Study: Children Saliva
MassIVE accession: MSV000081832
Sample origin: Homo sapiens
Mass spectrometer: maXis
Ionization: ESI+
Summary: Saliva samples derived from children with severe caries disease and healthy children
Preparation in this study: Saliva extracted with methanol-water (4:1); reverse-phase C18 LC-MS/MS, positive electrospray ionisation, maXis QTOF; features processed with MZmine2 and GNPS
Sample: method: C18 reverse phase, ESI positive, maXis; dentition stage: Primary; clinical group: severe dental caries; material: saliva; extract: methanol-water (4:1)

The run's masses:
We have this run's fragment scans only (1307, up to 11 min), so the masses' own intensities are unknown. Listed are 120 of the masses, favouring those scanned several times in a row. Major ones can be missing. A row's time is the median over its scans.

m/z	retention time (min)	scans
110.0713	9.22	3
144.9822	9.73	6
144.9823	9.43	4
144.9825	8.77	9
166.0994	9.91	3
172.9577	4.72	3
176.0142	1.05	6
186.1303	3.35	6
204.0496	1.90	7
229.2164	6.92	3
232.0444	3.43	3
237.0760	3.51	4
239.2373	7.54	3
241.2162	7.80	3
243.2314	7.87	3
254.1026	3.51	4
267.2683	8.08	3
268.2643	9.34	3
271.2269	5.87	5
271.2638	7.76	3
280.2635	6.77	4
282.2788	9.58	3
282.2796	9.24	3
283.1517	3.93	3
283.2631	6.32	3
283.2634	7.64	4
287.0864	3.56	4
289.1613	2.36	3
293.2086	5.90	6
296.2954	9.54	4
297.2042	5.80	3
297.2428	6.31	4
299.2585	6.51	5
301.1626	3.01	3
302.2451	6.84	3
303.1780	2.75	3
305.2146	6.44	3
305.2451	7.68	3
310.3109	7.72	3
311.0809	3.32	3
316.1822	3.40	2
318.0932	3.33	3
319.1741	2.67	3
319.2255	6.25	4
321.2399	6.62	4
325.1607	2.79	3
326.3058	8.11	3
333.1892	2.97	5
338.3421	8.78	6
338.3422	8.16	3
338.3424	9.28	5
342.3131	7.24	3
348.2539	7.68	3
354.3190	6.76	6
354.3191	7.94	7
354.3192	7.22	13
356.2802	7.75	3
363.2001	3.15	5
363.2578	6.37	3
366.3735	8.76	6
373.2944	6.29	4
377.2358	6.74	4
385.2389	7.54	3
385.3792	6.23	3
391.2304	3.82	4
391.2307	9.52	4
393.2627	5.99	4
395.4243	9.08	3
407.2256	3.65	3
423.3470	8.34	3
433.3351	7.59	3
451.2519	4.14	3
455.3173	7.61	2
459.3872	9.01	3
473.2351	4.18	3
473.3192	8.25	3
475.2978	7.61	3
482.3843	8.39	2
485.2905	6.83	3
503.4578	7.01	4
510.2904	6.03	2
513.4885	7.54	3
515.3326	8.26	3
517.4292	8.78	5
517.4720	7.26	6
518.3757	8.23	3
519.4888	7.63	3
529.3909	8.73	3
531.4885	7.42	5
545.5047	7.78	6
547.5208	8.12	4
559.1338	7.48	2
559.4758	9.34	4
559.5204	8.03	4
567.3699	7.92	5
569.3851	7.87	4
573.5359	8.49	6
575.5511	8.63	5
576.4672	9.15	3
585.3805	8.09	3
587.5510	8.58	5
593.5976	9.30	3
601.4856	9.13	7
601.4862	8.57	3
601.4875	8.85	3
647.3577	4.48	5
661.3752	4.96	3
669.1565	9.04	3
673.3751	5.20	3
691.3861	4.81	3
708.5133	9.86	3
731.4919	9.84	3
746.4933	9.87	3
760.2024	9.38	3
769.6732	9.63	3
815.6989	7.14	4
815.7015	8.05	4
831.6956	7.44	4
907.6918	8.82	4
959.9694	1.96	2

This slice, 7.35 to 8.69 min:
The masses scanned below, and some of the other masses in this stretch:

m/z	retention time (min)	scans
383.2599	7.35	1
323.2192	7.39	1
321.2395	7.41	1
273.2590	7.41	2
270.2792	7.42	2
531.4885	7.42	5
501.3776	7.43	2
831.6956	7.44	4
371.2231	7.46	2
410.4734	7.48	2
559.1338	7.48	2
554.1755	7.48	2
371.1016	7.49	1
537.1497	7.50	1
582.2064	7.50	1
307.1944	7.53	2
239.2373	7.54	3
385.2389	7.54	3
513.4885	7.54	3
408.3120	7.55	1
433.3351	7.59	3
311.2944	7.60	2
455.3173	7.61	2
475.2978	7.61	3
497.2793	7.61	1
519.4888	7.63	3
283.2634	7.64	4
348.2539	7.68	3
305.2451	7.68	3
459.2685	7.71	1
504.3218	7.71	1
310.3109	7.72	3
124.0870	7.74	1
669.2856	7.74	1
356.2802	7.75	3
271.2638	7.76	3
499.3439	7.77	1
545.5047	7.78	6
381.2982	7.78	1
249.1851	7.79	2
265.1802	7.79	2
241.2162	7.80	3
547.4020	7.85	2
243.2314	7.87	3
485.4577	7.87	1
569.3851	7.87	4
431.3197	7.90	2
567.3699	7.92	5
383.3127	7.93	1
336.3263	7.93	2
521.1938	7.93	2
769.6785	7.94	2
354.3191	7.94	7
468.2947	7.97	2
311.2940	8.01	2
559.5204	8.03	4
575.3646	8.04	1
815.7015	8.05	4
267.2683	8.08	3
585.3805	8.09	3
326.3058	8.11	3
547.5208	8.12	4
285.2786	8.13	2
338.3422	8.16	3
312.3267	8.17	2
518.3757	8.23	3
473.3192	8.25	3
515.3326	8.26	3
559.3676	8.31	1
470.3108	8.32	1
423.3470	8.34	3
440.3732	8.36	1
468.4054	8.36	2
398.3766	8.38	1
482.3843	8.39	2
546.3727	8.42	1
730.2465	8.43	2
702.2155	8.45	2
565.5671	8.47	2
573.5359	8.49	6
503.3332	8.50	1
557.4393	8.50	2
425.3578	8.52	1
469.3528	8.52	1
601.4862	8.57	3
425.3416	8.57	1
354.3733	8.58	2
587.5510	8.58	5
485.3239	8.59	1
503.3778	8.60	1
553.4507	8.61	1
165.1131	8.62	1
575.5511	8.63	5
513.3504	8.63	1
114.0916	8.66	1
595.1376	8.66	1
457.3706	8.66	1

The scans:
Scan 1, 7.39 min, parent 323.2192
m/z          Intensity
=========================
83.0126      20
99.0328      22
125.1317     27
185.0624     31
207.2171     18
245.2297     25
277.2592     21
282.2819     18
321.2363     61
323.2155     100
Low-mass fragments fit 125.1317 C9H17+, 83.0126 C4H3O2+.

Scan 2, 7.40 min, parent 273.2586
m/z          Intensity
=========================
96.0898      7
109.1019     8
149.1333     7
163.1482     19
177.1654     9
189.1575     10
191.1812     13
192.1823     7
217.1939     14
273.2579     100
Fragment formulas: 217.1939 C16H25+, 163.1482 C12H19+, 149.1333 C11H17+, 109.1019 C8H13+. The ion is C20H33+.

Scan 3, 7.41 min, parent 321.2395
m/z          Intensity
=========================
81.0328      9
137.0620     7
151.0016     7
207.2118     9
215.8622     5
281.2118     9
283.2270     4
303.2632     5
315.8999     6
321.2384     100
Best ion formula, uncertain: C18H34NaO3+. Another ion of the same compound would help confirm this.

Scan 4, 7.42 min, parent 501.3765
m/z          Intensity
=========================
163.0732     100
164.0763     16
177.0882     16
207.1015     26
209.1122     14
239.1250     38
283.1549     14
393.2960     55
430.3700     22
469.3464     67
Fragments: 469.3464 C23H45N6O4+, 163.0732 C6H7N6+. Best ion formula, uncertain: C24H49N6O5+. (p = 0.51)

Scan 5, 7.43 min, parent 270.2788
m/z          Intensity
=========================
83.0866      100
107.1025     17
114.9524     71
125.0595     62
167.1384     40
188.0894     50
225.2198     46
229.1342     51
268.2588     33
Precursor loses C2H7N to 225.2198. Low-mass fragments fit 83.0866 C6H11+.

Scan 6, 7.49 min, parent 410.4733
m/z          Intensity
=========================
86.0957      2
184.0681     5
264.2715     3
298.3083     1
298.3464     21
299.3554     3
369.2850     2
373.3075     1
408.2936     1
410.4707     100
Peaks explained: 298.3464 C20H44N+, 86.0957 C5H12N+. Best ion formula, uncertain: C28H60N+. (p = 0.80)

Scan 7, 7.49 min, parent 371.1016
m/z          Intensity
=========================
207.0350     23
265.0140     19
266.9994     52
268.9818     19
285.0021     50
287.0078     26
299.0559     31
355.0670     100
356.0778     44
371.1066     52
Reads as siloxane background ion. This scan alone may not settle the call. (p = 0.93)

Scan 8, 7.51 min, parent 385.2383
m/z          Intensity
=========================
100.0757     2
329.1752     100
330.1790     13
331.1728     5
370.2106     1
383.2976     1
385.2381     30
Precursor loses C4H8 to 329.1752. Best ion formula, uncertain: C24H33O4+. This scan alone may not settle the call. (p = 0.78)

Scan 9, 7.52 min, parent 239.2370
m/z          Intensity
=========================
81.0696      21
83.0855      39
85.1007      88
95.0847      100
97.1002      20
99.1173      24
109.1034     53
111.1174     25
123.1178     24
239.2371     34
Assigned ions: 123.1178 C9H15+, 111.1174 C8H15+, 99.1173 C7H15+, 95.0847 C7H11+, 85.1007 C6H13+, 83.0855 C6H11+. The ion is C16H31O+. (p = 1.00) Likely class: Fatty Acyls. Possibly formed in the source.

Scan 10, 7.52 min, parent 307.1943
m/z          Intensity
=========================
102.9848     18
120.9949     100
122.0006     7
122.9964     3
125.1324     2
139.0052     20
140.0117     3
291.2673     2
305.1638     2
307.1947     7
Peaks explained: 139.0052 C3H7O4S+, 120.9949 C3H5O3S+, 102.9848 C3H3O2S+. Ion C15H31O4S+, likely [M+H]+ of C15H30O4S; structure open. (p = 0.96) Likely class: Sulfonyls.

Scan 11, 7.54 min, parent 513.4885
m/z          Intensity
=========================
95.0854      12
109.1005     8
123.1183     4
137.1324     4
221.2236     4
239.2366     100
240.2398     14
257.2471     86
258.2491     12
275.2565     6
Fragment formulas: 257.2471 C16H33O2+, 239.2366 C16H31O+, 109.1005 C8H13+, 95.0854 C7H11+. The ion is C32H65O4+. (p = 1.00)

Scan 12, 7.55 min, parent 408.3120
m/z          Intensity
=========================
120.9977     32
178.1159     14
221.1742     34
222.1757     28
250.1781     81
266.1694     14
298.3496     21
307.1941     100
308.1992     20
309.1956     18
Best ion formula, uncertain: C24H42NO4+. Much of the strong signal is not assigned to this ion.

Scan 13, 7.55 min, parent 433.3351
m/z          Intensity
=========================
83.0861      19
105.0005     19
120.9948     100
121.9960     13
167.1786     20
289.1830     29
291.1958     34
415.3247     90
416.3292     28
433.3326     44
Precursor loses H2O to 415.3247. Low-mass fragments fit 167.1786 C12H23+, 83.0861 C6H11+.

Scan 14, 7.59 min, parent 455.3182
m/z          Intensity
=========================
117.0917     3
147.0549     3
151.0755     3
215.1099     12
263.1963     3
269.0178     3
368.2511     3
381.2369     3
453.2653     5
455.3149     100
Best ion formula, uncertain: C29H43O4+. This scan alone may not settle the call.

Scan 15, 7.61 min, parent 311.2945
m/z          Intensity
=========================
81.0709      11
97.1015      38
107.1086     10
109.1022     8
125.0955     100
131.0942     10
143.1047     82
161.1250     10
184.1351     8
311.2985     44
Ion C20H39O2+, likely [M+H]+ of C20H38O2; structure open. This scan alone may not settle the call. (p = 0.75)

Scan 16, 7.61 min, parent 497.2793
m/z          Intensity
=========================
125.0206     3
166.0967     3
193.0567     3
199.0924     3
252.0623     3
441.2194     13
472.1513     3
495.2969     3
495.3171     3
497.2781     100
The ion is C28H43NaO4P+. Another ion of the same compound would help confirm this.

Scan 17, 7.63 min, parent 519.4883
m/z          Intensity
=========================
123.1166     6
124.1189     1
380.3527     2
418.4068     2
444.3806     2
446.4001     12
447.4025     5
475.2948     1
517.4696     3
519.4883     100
Ion C33H63N2O2+, likely [M+H]+ of C33H62N2O2; structure open. (p = 0.84).
Candidates for C33H62N2O2 [M+H]+, with the chance of each:
  19% CCCCCCCCCCCCCCCCCCCCC1CC(=O)N(C2CC(C)(C)NC(C)(C)C2)C1=O (in silico)
  7% CCCCCCCCCCC1(CCCCCCCCCC)CC(=O)N(C2CC(C)(C)NC(C)(C)C2)C1=O
  74% not listed

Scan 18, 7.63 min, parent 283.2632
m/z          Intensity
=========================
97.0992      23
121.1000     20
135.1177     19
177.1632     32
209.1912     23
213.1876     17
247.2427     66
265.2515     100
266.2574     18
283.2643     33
Peaks explained: 265.2515 C18H33O+, 247.2427 C18H31+. Ion C18H35O2+, likely [M+H]+ of C18H34O2; structure open. (p = 1.00)

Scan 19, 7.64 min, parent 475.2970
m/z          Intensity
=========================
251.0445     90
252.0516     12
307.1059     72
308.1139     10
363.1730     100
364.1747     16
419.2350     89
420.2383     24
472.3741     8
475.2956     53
Precursor loses C4H8 to 419.2350. The ion is C28H44O4P+. This scan alone may not settle the call.

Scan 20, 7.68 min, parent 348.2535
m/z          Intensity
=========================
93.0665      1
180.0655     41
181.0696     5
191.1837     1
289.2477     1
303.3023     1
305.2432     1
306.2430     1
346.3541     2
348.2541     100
Best ion formula, uncertain: C21H34NO3+. This scan alone may not settle the call. (p = 0.88)

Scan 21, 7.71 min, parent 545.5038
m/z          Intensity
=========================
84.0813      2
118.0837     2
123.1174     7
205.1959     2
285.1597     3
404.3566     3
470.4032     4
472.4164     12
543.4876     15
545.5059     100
Low-mass fragments fit 123.1174 C9H15+, 84.0813 C5H10N+. Often a marker: 84.0813 (lysine or pipecolate immonium); isomers are possible. Tentative formulas, best first: C35H65N2O2+ 0.33.

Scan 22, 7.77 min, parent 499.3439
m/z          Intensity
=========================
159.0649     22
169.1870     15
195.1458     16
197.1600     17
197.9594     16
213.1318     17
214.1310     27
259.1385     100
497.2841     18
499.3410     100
No confident match or formula.

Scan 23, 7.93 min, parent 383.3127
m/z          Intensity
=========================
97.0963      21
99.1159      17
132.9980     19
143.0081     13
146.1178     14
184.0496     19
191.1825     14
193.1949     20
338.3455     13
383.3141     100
Low-mass fragments fit 99.1159 C7H15+.

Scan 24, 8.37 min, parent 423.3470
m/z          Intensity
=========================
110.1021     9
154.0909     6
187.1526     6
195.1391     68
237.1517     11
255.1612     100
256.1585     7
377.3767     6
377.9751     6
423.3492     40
Best ion formula, uncertain: C26H47O4+. This scan alone may not settle the call.

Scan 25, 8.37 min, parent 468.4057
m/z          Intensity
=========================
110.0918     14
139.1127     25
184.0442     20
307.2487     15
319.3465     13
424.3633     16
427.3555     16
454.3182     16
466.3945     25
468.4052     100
Best ion formula, uncertain: C28H54NO4+. This scan alone may not settle the call.

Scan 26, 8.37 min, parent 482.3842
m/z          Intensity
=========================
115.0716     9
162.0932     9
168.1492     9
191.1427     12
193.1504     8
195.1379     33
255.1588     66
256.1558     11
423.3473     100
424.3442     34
Tentative formulas, best first: C28H52NO5+ 0.71. If C28H52NO5+: assigned ions: 424.3442 C25H46NO4+, 423.3473 C26H47O4+, 255.1588 C14H23O4+, 195.1379 C12H19O2+.

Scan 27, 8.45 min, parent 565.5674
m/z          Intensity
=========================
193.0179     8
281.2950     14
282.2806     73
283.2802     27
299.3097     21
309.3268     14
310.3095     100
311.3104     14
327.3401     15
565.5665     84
Likely N-[2-(hexadecanoylamino)ethyl]octadecanamide, CCCCCCCCCCCCCCCCCC(=O)NCCNC(=O)CCCCCCCCCCCCCCC or a close isomer (C36H72N2O2, [M+H]+). This scan alone may not settle the call. (p = 0.74)

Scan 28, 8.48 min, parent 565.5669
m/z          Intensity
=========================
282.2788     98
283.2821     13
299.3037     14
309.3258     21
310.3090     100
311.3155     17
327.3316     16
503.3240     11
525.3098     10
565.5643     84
[M+H]+ of C36H72N2O2; a weak lead is N-[2-(hexadecanoylamino)ethyl]octadecanamide, CCCCCCCCCCCCCCCCCC(=O)NCCNC(=O)CCCCCCCCCCCCCCC or something close to it. This scan alone may not settle the call. (p = 0.69)

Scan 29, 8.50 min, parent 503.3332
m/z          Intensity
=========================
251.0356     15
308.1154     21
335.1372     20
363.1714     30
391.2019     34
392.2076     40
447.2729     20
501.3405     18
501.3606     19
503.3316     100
No confident match or formula.

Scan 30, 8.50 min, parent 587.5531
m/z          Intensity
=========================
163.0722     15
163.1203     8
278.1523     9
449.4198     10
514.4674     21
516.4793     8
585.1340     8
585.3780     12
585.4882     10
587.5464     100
Best ion formula, uncertain: C36H72N2NaO2+. Another ion of the same compound would help confirm this.

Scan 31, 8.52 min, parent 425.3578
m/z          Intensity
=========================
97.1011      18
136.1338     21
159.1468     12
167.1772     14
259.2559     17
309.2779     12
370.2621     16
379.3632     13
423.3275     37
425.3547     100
Low-mass fragments fit 97.1011 C7H13+.

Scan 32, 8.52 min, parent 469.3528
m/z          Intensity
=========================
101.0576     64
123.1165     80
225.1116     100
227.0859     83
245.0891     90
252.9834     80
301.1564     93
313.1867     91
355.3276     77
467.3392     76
Low-mass fragments fit 123.1165 C9H15+.

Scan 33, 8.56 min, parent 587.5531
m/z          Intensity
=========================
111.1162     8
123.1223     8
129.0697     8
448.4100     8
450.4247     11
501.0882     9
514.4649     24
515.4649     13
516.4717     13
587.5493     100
Best ion formula, uncertain: C36H72N2NaO2+. Another ion of the same compound would help confirm this.

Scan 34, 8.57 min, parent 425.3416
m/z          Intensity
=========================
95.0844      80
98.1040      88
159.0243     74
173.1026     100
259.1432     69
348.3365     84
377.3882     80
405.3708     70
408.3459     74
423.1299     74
Low-mass fragments fit 173.1026 C6H13N4O2+.

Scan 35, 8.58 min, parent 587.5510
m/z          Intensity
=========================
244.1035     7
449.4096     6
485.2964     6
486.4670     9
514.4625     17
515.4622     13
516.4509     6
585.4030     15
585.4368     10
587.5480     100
The ion is C36H72N2NaO2+. Another ion of the same compound would help confirm this.

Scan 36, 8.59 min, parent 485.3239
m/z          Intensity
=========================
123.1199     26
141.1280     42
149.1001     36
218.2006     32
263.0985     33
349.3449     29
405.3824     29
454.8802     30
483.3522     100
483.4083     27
Low-mass fragments fit 141.1280 C9H17O+.

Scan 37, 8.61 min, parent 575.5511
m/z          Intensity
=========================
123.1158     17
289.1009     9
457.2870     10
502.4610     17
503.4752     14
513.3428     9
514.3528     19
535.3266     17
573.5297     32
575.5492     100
No confident match or formula.

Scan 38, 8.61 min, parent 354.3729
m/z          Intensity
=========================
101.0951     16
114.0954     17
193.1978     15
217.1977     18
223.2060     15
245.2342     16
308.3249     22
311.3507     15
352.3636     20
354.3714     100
Best ion formula, uncertain: C23H48NO+. This scan alone may not settle the call. Much of the strong signal is not assigned to this ion.

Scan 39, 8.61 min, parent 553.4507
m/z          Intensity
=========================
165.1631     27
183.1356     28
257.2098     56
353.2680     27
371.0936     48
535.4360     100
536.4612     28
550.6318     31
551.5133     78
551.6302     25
Best ion formula, uncertain: C33H61O6+. This scan alone may not settle the call. Much of the strong signal is not assigned to this ion.

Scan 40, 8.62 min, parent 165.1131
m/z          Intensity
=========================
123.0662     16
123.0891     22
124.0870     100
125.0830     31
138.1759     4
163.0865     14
Precursor loses C3H6 to 123.0662. Tentative formulas, best first: C8H13N4+ 0.51.

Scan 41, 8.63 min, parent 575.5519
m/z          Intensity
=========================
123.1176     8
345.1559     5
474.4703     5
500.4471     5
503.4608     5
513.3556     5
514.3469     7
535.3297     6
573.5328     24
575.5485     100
Low-mass fragments fit 123.1176 C9H15+.

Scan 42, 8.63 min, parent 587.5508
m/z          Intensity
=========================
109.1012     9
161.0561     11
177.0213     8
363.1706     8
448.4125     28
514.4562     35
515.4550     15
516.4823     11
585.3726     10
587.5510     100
The ion is C36H72N2NaO2+. Another ion of the same compound would help confirm this.

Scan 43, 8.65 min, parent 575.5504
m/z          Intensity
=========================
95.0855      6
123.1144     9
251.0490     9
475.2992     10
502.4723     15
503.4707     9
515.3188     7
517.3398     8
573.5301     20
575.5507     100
Low-mass fragments fit 95.0855 C7H11+.

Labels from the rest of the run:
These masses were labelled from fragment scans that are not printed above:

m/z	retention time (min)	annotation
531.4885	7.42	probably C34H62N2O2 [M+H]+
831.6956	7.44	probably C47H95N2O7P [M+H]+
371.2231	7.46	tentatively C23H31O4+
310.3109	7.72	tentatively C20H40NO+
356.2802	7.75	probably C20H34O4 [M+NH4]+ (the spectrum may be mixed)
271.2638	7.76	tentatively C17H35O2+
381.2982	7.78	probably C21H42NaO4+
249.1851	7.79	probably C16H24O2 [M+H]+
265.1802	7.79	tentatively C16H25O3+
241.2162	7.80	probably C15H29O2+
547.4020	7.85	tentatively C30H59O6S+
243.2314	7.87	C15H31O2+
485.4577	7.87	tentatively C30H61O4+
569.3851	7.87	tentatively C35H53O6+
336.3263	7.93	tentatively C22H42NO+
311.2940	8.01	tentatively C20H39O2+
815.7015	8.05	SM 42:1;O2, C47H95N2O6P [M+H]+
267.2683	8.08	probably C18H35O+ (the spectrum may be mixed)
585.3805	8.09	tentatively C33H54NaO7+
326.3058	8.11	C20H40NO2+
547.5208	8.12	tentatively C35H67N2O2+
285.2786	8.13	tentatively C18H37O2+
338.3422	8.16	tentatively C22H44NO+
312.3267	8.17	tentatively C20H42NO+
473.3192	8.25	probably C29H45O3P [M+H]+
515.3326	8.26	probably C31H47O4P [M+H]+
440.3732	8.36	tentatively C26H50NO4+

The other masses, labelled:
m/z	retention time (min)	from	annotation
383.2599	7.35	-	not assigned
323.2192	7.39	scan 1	not assigned
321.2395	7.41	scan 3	tentatively C18H34NaO3+
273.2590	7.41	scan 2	probably C20H33+
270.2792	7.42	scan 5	not assigned
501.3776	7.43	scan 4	tentatively C24H49N6O5+
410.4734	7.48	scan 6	tentatively C28H60N+
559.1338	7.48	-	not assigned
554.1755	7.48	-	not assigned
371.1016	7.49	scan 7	probably a siloxane background ion
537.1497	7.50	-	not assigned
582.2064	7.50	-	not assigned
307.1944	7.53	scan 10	probably C15H30O4S [M+H]+
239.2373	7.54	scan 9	C16H31O+
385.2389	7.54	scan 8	tentatively C24H33O4+
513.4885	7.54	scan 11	C32H65O4+
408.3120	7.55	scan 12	tentatively C24H42NO4+ (the spectrum may be mixed)
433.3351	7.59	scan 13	not assigned
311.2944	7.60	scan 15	probably C20H38O2 [M+H]+
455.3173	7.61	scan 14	tentatively C29H43O4+
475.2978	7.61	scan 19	probably C28H44O4P+
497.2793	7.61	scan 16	probably C28H43NaO4P+
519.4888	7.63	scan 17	probably C33H62N2O2 [M+H]+
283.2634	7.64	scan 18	probably C18H34O2 [M+H]+
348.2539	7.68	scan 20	tentatively C21H34NO3+
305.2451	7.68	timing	probably [M+Na]+ of the molecule that gives 283.2634 (C18H34O2)
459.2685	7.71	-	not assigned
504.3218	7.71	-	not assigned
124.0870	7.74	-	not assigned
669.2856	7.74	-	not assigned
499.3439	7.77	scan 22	not assigned
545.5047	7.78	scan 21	not assigned
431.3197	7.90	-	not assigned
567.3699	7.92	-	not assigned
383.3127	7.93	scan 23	not assigned
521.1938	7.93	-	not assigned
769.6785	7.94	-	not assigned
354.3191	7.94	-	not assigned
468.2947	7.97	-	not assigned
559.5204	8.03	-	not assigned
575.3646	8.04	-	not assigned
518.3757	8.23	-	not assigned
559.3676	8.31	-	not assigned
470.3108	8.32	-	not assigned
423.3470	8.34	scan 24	tentatively C26H47O4+
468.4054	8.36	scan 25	tentatively C28H54NO4+
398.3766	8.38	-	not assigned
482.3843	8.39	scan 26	not assigned
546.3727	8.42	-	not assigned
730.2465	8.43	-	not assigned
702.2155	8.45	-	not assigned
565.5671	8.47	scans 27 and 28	likely N-[2-(hexadecanoylamino)ethyl]octadecanamide or an isomer, C36H72N2O2 [M+H]+, usually a lab contaminant
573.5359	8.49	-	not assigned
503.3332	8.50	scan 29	not assigned
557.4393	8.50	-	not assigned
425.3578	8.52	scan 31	not assigned
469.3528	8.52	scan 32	not assigned
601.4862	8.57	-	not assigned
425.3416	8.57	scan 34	not assigned
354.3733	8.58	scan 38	tentatively C23H48NO+ (the spectrum may be mixed)
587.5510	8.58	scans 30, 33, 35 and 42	tentatively C36H72N2NaO2+
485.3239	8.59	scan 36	not assigned
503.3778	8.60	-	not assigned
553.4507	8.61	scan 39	tentatively C33H61O6+ (the spectrum may be mixed)
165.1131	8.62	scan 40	not assigned
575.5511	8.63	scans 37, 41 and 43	not assigned
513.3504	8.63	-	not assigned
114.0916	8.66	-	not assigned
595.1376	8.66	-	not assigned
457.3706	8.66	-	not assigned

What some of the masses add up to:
- At 7.64 min, 2 masses probably come from one molecule, C18H34O2: 283.2634 [M+H]+ and 305.2451 [M+Na]+.